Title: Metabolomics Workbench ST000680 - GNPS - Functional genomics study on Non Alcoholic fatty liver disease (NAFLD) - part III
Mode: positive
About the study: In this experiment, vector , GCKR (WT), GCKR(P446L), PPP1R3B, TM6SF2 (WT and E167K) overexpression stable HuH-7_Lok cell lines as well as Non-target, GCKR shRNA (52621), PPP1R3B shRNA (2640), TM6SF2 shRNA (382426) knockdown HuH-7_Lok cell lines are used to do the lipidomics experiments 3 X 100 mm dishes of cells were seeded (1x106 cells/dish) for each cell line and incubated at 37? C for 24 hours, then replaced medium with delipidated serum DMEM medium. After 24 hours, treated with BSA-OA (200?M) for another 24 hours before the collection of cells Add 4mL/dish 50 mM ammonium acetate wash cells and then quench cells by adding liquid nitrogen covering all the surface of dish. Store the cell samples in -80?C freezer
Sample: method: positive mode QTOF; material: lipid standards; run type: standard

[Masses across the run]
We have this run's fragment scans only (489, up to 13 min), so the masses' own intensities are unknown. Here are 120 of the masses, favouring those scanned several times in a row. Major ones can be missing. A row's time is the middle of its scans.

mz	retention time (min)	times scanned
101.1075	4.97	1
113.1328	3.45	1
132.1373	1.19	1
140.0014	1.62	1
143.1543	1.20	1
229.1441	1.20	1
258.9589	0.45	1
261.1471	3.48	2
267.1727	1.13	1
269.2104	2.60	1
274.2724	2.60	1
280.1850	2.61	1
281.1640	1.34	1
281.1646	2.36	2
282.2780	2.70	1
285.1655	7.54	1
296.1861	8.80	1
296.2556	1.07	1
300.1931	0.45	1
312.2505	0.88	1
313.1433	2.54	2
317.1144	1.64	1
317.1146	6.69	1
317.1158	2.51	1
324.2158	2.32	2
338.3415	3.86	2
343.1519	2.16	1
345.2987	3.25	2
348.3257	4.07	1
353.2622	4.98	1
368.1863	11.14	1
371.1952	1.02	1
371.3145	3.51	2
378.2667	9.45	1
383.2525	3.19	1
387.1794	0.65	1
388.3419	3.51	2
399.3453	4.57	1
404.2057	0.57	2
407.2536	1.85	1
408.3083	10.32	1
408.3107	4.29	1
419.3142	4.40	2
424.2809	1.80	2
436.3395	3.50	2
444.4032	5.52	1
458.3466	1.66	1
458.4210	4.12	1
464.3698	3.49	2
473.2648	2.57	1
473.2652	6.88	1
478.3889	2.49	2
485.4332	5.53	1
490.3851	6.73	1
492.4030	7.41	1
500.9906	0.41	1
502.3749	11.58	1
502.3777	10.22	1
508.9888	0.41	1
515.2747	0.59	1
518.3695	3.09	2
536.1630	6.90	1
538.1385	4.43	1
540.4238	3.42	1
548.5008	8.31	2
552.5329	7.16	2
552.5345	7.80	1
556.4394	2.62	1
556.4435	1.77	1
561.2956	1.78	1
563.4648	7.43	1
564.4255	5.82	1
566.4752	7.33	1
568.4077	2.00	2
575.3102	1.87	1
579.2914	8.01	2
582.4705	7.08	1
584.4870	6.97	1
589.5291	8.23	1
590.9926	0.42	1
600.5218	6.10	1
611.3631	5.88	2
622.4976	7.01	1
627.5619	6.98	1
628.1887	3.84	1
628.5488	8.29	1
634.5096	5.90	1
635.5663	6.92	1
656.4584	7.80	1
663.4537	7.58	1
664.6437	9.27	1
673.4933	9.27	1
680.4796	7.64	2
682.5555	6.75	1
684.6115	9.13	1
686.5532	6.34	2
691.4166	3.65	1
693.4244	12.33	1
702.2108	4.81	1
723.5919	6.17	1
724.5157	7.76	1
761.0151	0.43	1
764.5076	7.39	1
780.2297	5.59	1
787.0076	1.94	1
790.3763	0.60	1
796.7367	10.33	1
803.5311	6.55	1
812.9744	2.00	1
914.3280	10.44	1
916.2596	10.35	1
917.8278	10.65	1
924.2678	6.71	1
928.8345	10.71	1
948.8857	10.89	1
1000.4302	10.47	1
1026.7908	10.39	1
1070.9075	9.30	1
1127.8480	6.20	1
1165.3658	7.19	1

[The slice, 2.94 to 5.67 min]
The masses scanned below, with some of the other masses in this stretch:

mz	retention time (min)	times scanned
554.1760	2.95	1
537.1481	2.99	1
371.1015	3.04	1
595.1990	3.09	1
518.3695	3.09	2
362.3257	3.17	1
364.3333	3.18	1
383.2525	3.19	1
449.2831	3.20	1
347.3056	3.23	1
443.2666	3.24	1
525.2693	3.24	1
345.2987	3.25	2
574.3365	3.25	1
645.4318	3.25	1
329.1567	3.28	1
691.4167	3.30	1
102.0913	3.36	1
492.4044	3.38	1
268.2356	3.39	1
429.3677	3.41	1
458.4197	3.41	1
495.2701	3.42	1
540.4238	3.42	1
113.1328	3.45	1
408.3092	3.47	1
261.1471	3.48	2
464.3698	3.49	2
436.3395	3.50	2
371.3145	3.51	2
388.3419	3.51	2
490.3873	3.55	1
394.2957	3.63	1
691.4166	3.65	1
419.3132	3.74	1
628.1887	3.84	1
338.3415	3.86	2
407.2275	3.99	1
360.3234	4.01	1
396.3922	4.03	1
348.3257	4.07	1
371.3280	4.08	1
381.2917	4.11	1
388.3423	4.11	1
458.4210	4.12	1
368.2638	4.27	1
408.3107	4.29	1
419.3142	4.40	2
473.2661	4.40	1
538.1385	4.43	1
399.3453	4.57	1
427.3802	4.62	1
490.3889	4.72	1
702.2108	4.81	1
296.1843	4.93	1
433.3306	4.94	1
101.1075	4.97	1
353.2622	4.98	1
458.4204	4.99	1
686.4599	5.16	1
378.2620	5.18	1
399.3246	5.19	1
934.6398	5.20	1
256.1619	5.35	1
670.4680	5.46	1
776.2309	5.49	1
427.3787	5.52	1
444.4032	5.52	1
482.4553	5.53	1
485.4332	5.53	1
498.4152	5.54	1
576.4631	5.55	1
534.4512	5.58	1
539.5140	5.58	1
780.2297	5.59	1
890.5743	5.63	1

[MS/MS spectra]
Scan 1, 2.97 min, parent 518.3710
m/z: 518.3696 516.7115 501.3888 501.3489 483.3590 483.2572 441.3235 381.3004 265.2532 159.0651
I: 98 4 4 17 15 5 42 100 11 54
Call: Tentatively 2,3-diacetyloxypropyl 12-acetyloxyoctadecanoate, CCCCCCC(CCCCCCCCCCC(=O)OCC(COC(C)=O)OC(C)=O)OC(C)=O or a related isomer (C27H48O8, [M+NH4]+).
Structure candidates for C27H48O8 [M+NH4]+, most likely first: 2,3-diacetyloxypropyl 12-acetyloxyoctadecanoate, CCCCCCC(CCCCCCCCCCC(=O)OCC(COC(C)=O)OC(C)=O)OC(C)=O 0.39; 1,3-diacetyloxypropan-2-yl 12-acetyloxyoctadecanoate, CCCCCCC(CCCCCCCCCCC(=O)OC(COC(C)=O)COC(C)=O)OC(C)=O 0.07; 2,3-diacetyloxypropyl 10-acetyloxyoctadecanoate, CCCCCCCCC(CCCCCCCCC(=O)OCC(COC(C)=O)OC(C)=O)OC(C)=O 0.04; other 0.50
Annotated peaks: 159.0651 = C7H11O4+; 265.2532 = C18H33O+; 381.3004 = C23H41O4+; 441.3235 = C25H45O6+ loss of C2H7NO2; 518.3696 = precursor

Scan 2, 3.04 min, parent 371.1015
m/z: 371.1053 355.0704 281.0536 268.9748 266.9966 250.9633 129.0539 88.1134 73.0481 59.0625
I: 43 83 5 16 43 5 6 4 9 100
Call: Reads as siloxane background ion.

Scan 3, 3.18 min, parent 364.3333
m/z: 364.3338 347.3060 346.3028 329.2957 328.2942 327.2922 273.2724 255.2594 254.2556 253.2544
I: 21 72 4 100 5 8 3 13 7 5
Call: Best ion formula, uncertain: C20H44NO4+. The selected precursor is its M+2 isotope peak.

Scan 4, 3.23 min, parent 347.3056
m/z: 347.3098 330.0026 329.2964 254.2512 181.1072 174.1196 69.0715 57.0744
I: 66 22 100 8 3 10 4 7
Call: Best ion formula, uncertain: C20H41O4+. The selected precursor is its M+2 isotope peak.

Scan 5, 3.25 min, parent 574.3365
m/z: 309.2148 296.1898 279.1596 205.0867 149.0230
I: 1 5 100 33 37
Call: Best ion formula, uncertain: C32H48NO8+. This ion alone may not settle the call.
Annotated peaks: 149.0230 = C8H5O3+; 205.0867 = C12H13O3+; 279.1596 = C16H23O4+

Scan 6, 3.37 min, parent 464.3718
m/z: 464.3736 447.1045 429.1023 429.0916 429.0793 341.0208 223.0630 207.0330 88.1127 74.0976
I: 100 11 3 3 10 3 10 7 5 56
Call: Reads as siloxane background ion. A better scan would help confirm this.

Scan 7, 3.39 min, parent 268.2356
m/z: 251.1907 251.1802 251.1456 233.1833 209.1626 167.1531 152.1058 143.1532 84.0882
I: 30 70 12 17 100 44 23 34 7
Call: Mass differences fit C3H9N to 209.1626. Low-mass fragments fit 143.1532 C8H19N2+.

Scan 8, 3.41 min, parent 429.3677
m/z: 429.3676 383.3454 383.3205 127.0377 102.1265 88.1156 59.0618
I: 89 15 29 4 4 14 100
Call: Ion formula C24H49N2O4+; adduct and structure open. This ion alone may not settle the call.

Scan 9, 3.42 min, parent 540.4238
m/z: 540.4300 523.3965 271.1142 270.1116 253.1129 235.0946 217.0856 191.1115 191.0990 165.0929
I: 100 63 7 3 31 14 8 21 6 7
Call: Best ion formula, uncertain: C31H58NO6+.
Annotated peaks: 217.0856 = C13H13O3+; 235.0946 = C13H15O4+; 523.3965 = C31H55O6+ loss of NH3; 540.4300 = precursor

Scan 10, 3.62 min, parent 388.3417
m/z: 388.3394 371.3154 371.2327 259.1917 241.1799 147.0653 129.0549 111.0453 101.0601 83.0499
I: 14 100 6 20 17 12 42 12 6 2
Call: Ion formula C22H46NO4+; adduct and structure open. Class: Fatty Acyls.
Annotated peaks: 101.0601 = C5H9O2+; 111.0453 = C6H7O2+; 129.0549 = C6H9O3+; 147.0653 = C6H11O4+; 259.1917 = C14H27O4+; 371.3154 = C22H43O4+ loss of NH3; 388.3394 = precursor

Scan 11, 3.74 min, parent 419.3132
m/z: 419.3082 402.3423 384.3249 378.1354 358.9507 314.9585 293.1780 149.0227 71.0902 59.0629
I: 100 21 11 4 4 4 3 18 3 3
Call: Not annotated.

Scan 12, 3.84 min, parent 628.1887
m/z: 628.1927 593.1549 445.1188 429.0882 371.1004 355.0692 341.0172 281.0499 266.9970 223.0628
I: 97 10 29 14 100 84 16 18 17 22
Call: Not annotated.

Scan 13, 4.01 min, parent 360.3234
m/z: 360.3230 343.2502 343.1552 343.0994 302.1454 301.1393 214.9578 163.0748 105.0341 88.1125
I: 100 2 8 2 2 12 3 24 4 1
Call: Best ion formula, uncertain: C22H43NNaO+. This ion alone may not settle the call.

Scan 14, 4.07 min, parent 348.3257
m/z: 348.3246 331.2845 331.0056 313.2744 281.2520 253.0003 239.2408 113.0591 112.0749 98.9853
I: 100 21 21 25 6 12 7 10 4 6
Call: Best ion formula, uncertain: C23H42NO+.

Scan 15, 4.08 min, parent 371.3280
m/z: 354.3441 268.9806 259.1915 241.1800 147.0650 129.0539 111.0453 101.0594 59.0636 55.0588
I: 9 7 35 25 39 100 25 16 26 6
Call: Low-mass fragments fit 111.0453 C6H7O2+.

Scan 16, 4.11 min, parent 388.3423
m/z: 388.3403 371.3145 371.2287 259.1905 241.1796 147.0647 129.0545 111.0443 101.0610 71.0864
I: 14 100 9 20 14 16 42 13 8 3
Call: Ion formula C22H46NO4+; adduct and structure open. Class: Fatty Acyls.
Annotated peaks: 111.0443 = C6H7O2+; 129.0545 = C6H9O3+; 147.0647 = C6H11O4+; 259.1905 = C14H27O4+; 371.3145 = C22H43O4+ loss of NH3; 388.3403 = precursor

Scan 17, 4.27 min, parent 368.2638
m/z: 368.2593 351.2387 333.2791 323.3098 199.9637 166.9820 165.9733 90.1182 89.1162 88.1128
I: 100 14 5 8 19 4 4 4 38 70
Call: Mass differences fit NH3 to 351.2387. Low-mass fragments fit 88.1128 C5H14N+.

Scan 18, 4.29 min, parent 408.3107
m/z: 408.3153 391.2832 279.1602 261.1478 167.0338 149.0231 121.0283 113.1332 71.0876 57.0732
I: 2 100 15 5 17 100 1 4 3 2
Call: C24H42NO4+; most likely C24H38O4 as [M+NH4]+. No structure assigned. Class: Benzene and substituted derivatives.
Annotated peaks: 113.1332 = C8H17+; 149.0231 = C8H5O3+; 167.0338 = C8H7O4+; 279.1602 = C16H23O4+; 391.2832 = C24H39O4+ loss of NH3; 408.3153 = precursor

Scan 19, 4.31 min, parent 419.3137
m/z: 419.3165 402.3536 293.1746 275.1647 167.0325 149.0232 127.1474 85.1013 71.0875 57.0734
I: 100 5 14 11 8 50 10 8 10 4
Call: [M+H]+ of C26H42O4; probably Diisononyl phthalate, CC(C)CCCCCCOC(=O)c1ccccc1C(=O)OCCCCCCC(C)C or a near isomer. Class: Benzene and substituted derivatives.
Annotated peaks: 85.1013 = C6H13+; 127.1474 = C9H19+; 149.0232 = C8H5O3+; 167.0325 = C8H7O4+; 275.1647 = C17H23O3+; 293.1746 = C17H25O4+; 419.3165 = precursor

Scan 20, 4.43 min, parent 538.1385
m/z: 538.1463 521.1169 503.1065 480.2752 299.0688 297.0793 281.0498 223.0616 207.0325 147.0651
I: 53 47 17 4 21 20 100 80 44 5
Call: Reads as siloxane background ion.

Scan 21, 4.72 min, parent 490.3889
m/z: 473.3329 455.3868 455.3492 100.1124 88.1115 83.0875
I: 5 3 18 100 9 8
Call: Formula candidates: C30H52NO4+, score 0.72. If right, neutral C30H51NO4, [M+H]+. If C30H52NO4+: peaks explained: 455.3492 C30H47O3+, 100.1124 C6H14N+, 88.1115 C5H14N+.

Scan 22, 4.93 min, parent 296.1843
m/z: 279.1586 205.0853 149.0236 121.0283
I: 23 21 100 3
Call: [M+NH4]+ of C16H22O4; probably Dibutyl phthalate, CCCCOC(=O)c1ccccc1C(=O)OCCCC or a near isomer. Class: Benzene and substituted derivatives.
Structure candidates for C16H22O4 [M+NH4]+, most likely first: Dibutyl phthalate, CCCCOC(=O)c1ccccc1C(=O)OCCCC 0.45; Diisobutyl phthalate, CC(C)COC(=O)c1ccccc1C(=O)OCC(C)C 0.03; other 0.52
Annotated peaks: 149.0236 = C8H5O3+; 279.1586 = C16H23O4+ loss of NH3

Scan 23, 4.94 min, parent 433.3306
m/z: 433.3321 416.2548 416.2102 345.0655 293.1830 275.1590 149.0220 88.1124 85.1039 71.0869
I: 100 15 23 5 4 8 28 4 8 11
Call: Ion formula C27H45O4+; adduct and structure open. A better scan would help confirm this.

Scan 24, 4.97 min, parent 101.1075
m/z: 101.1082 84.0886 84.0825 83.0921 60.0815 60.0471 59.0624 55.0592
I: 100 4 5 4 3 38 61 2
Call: C5H13N2+; most likely C5H12N2 as [M+H]+. No structure assigned.

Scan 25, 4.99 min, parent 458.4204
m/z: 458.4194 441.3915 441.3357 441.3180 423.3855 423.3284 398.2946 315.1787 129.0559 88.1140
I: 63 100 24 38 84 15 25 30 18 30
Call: Best ion formula, uncertain: C27H56NO4+. A better scan would help confirm this.
Annotated peaks: 129.0559 = C6H9O3+; 423.3855 = C27H51O3+ loss of H2O + NH3; 441.3915 = C27H53O4+ loss of NH3; 458.4194 = precursor

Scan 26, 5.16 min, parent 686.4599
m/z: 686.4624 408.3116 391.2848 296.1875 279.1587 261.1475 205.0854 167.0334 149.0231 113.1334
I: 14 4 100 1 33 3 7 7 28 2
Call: Best ion formula, uncertain: C40H64NO8+. This ion alone may not settle the call.
Annotated peaks: 149.0231 = C8H5O3+; 167.0334 = C8H7O4+; 205.0854 = C12H13O3+; 279.1587 = C16H23O4+; 391.2848 = C24H39O4+; 686.4624 = precursor

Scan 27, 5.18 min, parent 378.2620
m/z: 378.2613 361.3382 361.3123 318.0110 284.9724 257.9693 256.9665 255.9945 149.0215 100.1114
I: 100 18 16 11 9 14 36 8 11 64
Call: Best ion formula, uncertain: C22H36NO4+.

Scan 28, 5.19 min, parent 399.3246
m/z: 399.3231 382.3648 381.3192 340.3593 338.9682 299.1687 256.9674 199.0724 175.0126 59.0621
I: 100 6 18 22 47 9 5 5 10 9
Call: Best ion formula, uncertain: C27H43O2+. This spectrum alone may not be enough to confirm it.

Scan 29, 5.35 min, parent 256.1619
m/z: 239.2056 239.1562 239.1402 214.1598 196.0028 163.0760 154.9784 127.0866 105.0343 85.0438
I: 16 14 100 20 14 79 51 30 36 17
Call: Not annotated.

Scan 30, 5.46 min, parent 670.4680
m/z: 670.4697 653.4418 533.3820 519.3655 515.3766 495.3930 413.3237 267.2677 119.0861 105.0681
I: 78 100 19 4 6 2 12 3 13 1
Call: C40H64NO7+; most likely C40H60O7 as [M+NH4]+. No structure assigned.
Annotated peaks: 119.0861 = C9H11+; 413.3237 = C24H45O5+; 515.3766 = C32H51O5+; 533.3820 = C32H53O6+; 653.4418 = C40H61O7+ loss of NH3; 670.4697 = precursor

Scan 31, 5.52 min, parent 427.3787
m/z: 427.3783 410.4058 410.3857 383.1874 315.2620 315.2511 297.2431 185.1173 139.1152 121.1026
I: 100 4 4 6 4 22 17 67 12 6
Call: C26H51O4+; most likely C26H50O4 as [M+H]+. No structure assigned. A better scan would help confirm this.
Structure candidates for C26H50O4 [M+H]+, most likely first: bis (2ethylhexyl) sebacate, CCCCC(CC)COC(=O)CCCCCCCCC(=O)OCC(CC)CCCC 0.13; Dioctyl sebacate, CCCCCCCCOC(=O)CCCCCCCCC(=O)OCCCCCCCC 0.07; other 0.80
Annotated peaks: 185.1173 = C10H17O3+; 297.2431 = C18H33O3+; 315.2511 = C18H35O4+; 427.3783 = precursor

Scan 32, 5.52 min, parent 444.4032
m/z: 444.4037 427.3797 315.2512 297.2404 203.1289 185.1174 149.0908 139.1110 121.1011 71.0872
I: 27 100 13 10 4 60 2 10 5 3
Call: Appears at about the same time as scan 31, and the two masses fit one molecule, C26H50O4, as [M+H]+ there and [M+NH4]+ here. So this ion is probably C26H54NO4+.
Annotated peaks: 121.1011 = C9H13+; 139.1110 = C9H15O+; 185.1174 = C10H17O3+; 315.2512 = C18H35O4+; 427.3797 = C26H51O4+ loss of NH3; 444.4037 = precursor

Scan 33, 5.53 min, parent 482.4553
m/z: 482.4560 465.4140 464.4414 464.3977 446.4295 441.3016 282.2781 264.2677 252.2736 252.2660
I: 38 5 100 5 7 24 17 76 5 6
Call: ceramide; Cer 18:1;O2/12:0; C30H59NO3; [M+H]+.
Annotated peaks: 264.2677 = C18H34N+; 282.2781 = C18H36NO+; 482.4560 = precursor

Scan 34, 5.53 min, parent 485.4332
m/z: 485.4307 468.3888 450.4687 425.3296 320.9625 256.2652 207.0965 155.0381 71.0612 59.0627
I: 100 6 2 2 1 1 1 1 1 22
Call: Best ion formula, uncertain: C28H57N2O4+. This ion alone may not settle the call.

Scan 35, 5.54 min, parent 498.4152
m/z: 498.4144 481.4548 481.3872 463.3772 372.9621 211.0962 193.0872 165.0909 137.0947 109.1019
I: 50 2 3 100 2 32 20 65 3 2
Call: Ion formula C29H56NO5+; adduct and structure open.
Annotated peaks: 165.0909 = C10H13O2+; 193.0872 = C11H13O3+; 211.0962 = C11H15O4+; 463.3772 = C29H51O4+ loss of H2O + NH3; 498.4144 = precursor

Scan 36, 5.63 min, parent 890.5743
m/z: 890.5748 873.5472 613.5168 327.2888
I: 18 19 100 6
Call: C46H85NO13P+; most likely C46H81O13P as [M+NH4]+. No structure assigned. Class: Glycerophospholipids.
Annotated peaks: 327.2888 = C20H39O3+; 613.5168 = C40H69O4+; 873.5472 = C46H82O13P+ loss of NH3; 890.5748 = precursor

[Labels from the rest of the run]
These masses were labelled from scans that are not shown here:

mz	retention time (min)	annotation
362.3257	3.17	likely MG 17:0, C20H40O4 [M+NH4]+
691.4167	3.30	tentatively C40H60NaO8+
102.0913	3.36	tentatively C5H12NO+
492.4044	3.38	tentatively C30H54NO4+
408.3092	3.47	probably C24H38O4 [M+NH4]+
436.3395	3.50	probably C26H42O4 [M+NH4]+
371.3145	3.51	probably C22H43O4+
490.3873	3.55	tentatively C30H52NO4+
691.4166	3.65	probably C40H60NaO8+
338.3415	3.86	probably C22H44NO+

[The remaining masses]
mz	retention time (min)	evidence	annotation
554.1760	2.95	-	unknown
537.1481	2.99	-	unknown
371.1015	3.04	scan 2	probably a siloxane background ion
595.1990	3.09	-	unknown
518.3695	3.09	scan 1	tentatively 2,3-diacetyloxypropyl 12-acetyloxyoctadecanoate or an isomer, C27H48O8 [M+NH4]+
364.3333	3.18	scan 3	perhaps an isotope peak of C20H44NO4+
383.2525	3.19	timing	probably [M+K]+ of the molecule that gives 362.3257 (likely MG 17:0)
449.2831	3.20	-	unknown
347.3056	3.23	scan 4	perhaps an isotope peak of C20H41O4+
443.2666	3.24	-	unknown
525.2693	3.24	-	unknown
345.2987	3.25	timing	probably [M+H]+ of the molecule that gives 362.3257 (likely MG 17:0)
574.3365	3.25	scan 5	tentatively C32H48NO8+
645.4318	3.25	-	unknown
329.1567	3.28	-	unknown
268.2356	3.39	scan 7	unknown
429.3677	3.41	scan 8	probably C24H49N2O4+
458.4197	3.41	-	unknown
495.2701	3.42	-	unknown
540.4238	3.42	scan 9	tentatively C31H58NO6+
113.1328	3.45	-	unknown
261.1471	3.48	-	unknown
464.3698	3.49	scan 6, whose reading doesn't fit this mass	unknown
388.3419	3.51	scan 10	C22H46NO4+
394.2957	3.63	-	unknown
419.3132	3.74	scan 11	unknown
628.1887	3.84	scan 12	unknown
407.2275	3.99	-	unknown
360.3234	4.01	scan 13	tentatively C22H43NNaO+
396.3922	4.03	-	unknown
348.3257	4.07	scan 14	tentatively C23H42NO+
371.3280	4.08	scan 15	unknown
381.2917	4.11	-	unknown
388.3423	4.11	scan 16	C22H46NO4+
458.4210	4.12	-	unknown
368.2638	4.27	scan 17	unknown
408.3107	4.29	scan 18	probably C24H38O4 [M+NH4]+
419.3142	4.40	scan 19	likely Diisononyl phthalate or an isomer, C26H42O4 [M+H]+, usually a lab contaminant
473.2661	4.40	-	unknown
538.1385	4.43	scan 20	probably a siloxane background ion
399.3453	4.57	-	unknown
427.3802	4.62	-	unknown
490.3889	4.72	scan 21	unknown
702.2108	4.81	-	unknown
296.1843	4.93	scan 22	likely Dibutyl phthalate or an isomer, C16H22O4 [M+NH4]+, usually a lab contaminant
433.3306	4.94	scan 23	probably C27H45O4+
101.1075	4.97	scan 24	probably C5H12N2 [M+H]+
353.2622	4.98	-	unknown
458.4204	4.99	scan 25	tentatively C27H56NO4+
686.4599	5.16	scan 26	tentatively C40H64NO8+
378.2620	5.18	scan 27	tentatively C22H36NO4+
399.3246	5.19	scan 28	tentatively C27H43O2+
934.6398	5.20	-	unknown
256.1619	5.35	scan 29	unknown
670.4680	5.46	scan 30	probably C40H60O7 [M+NH4]+
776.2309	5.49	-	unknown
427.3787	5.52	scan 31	probably C26H50O4 [M+H]+
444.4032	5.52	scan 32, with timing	probably [M+NH4]+ of the molecule that gives 427.3787 (C26H50O4)
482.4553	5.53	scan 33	Cer 18:1;O2/12:0, C30H59NO3 [M+H]+
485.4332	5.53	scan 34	tentatively C28H57N2O4+
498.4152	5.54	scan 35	C29H56NO5+
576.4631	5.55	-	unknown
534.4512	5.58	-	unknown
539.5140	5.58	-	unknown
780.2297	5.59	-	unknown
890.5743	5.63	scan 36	probably C46H81O13P [M+NH4]+

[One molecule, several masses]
- At 3.17 min, 3 masses probably come from one molecule, likely MG 17:0 (C20H40O4): 362.3257 [M+NH4]+, 345.2987 [M+H]+ and 383.2525 [M+K]+.
- At 5.52 min, 2 masses probably come from one molecule, C26H50O4: 427.3787 [M+H]+ and 444.4032 [M+NH4]+.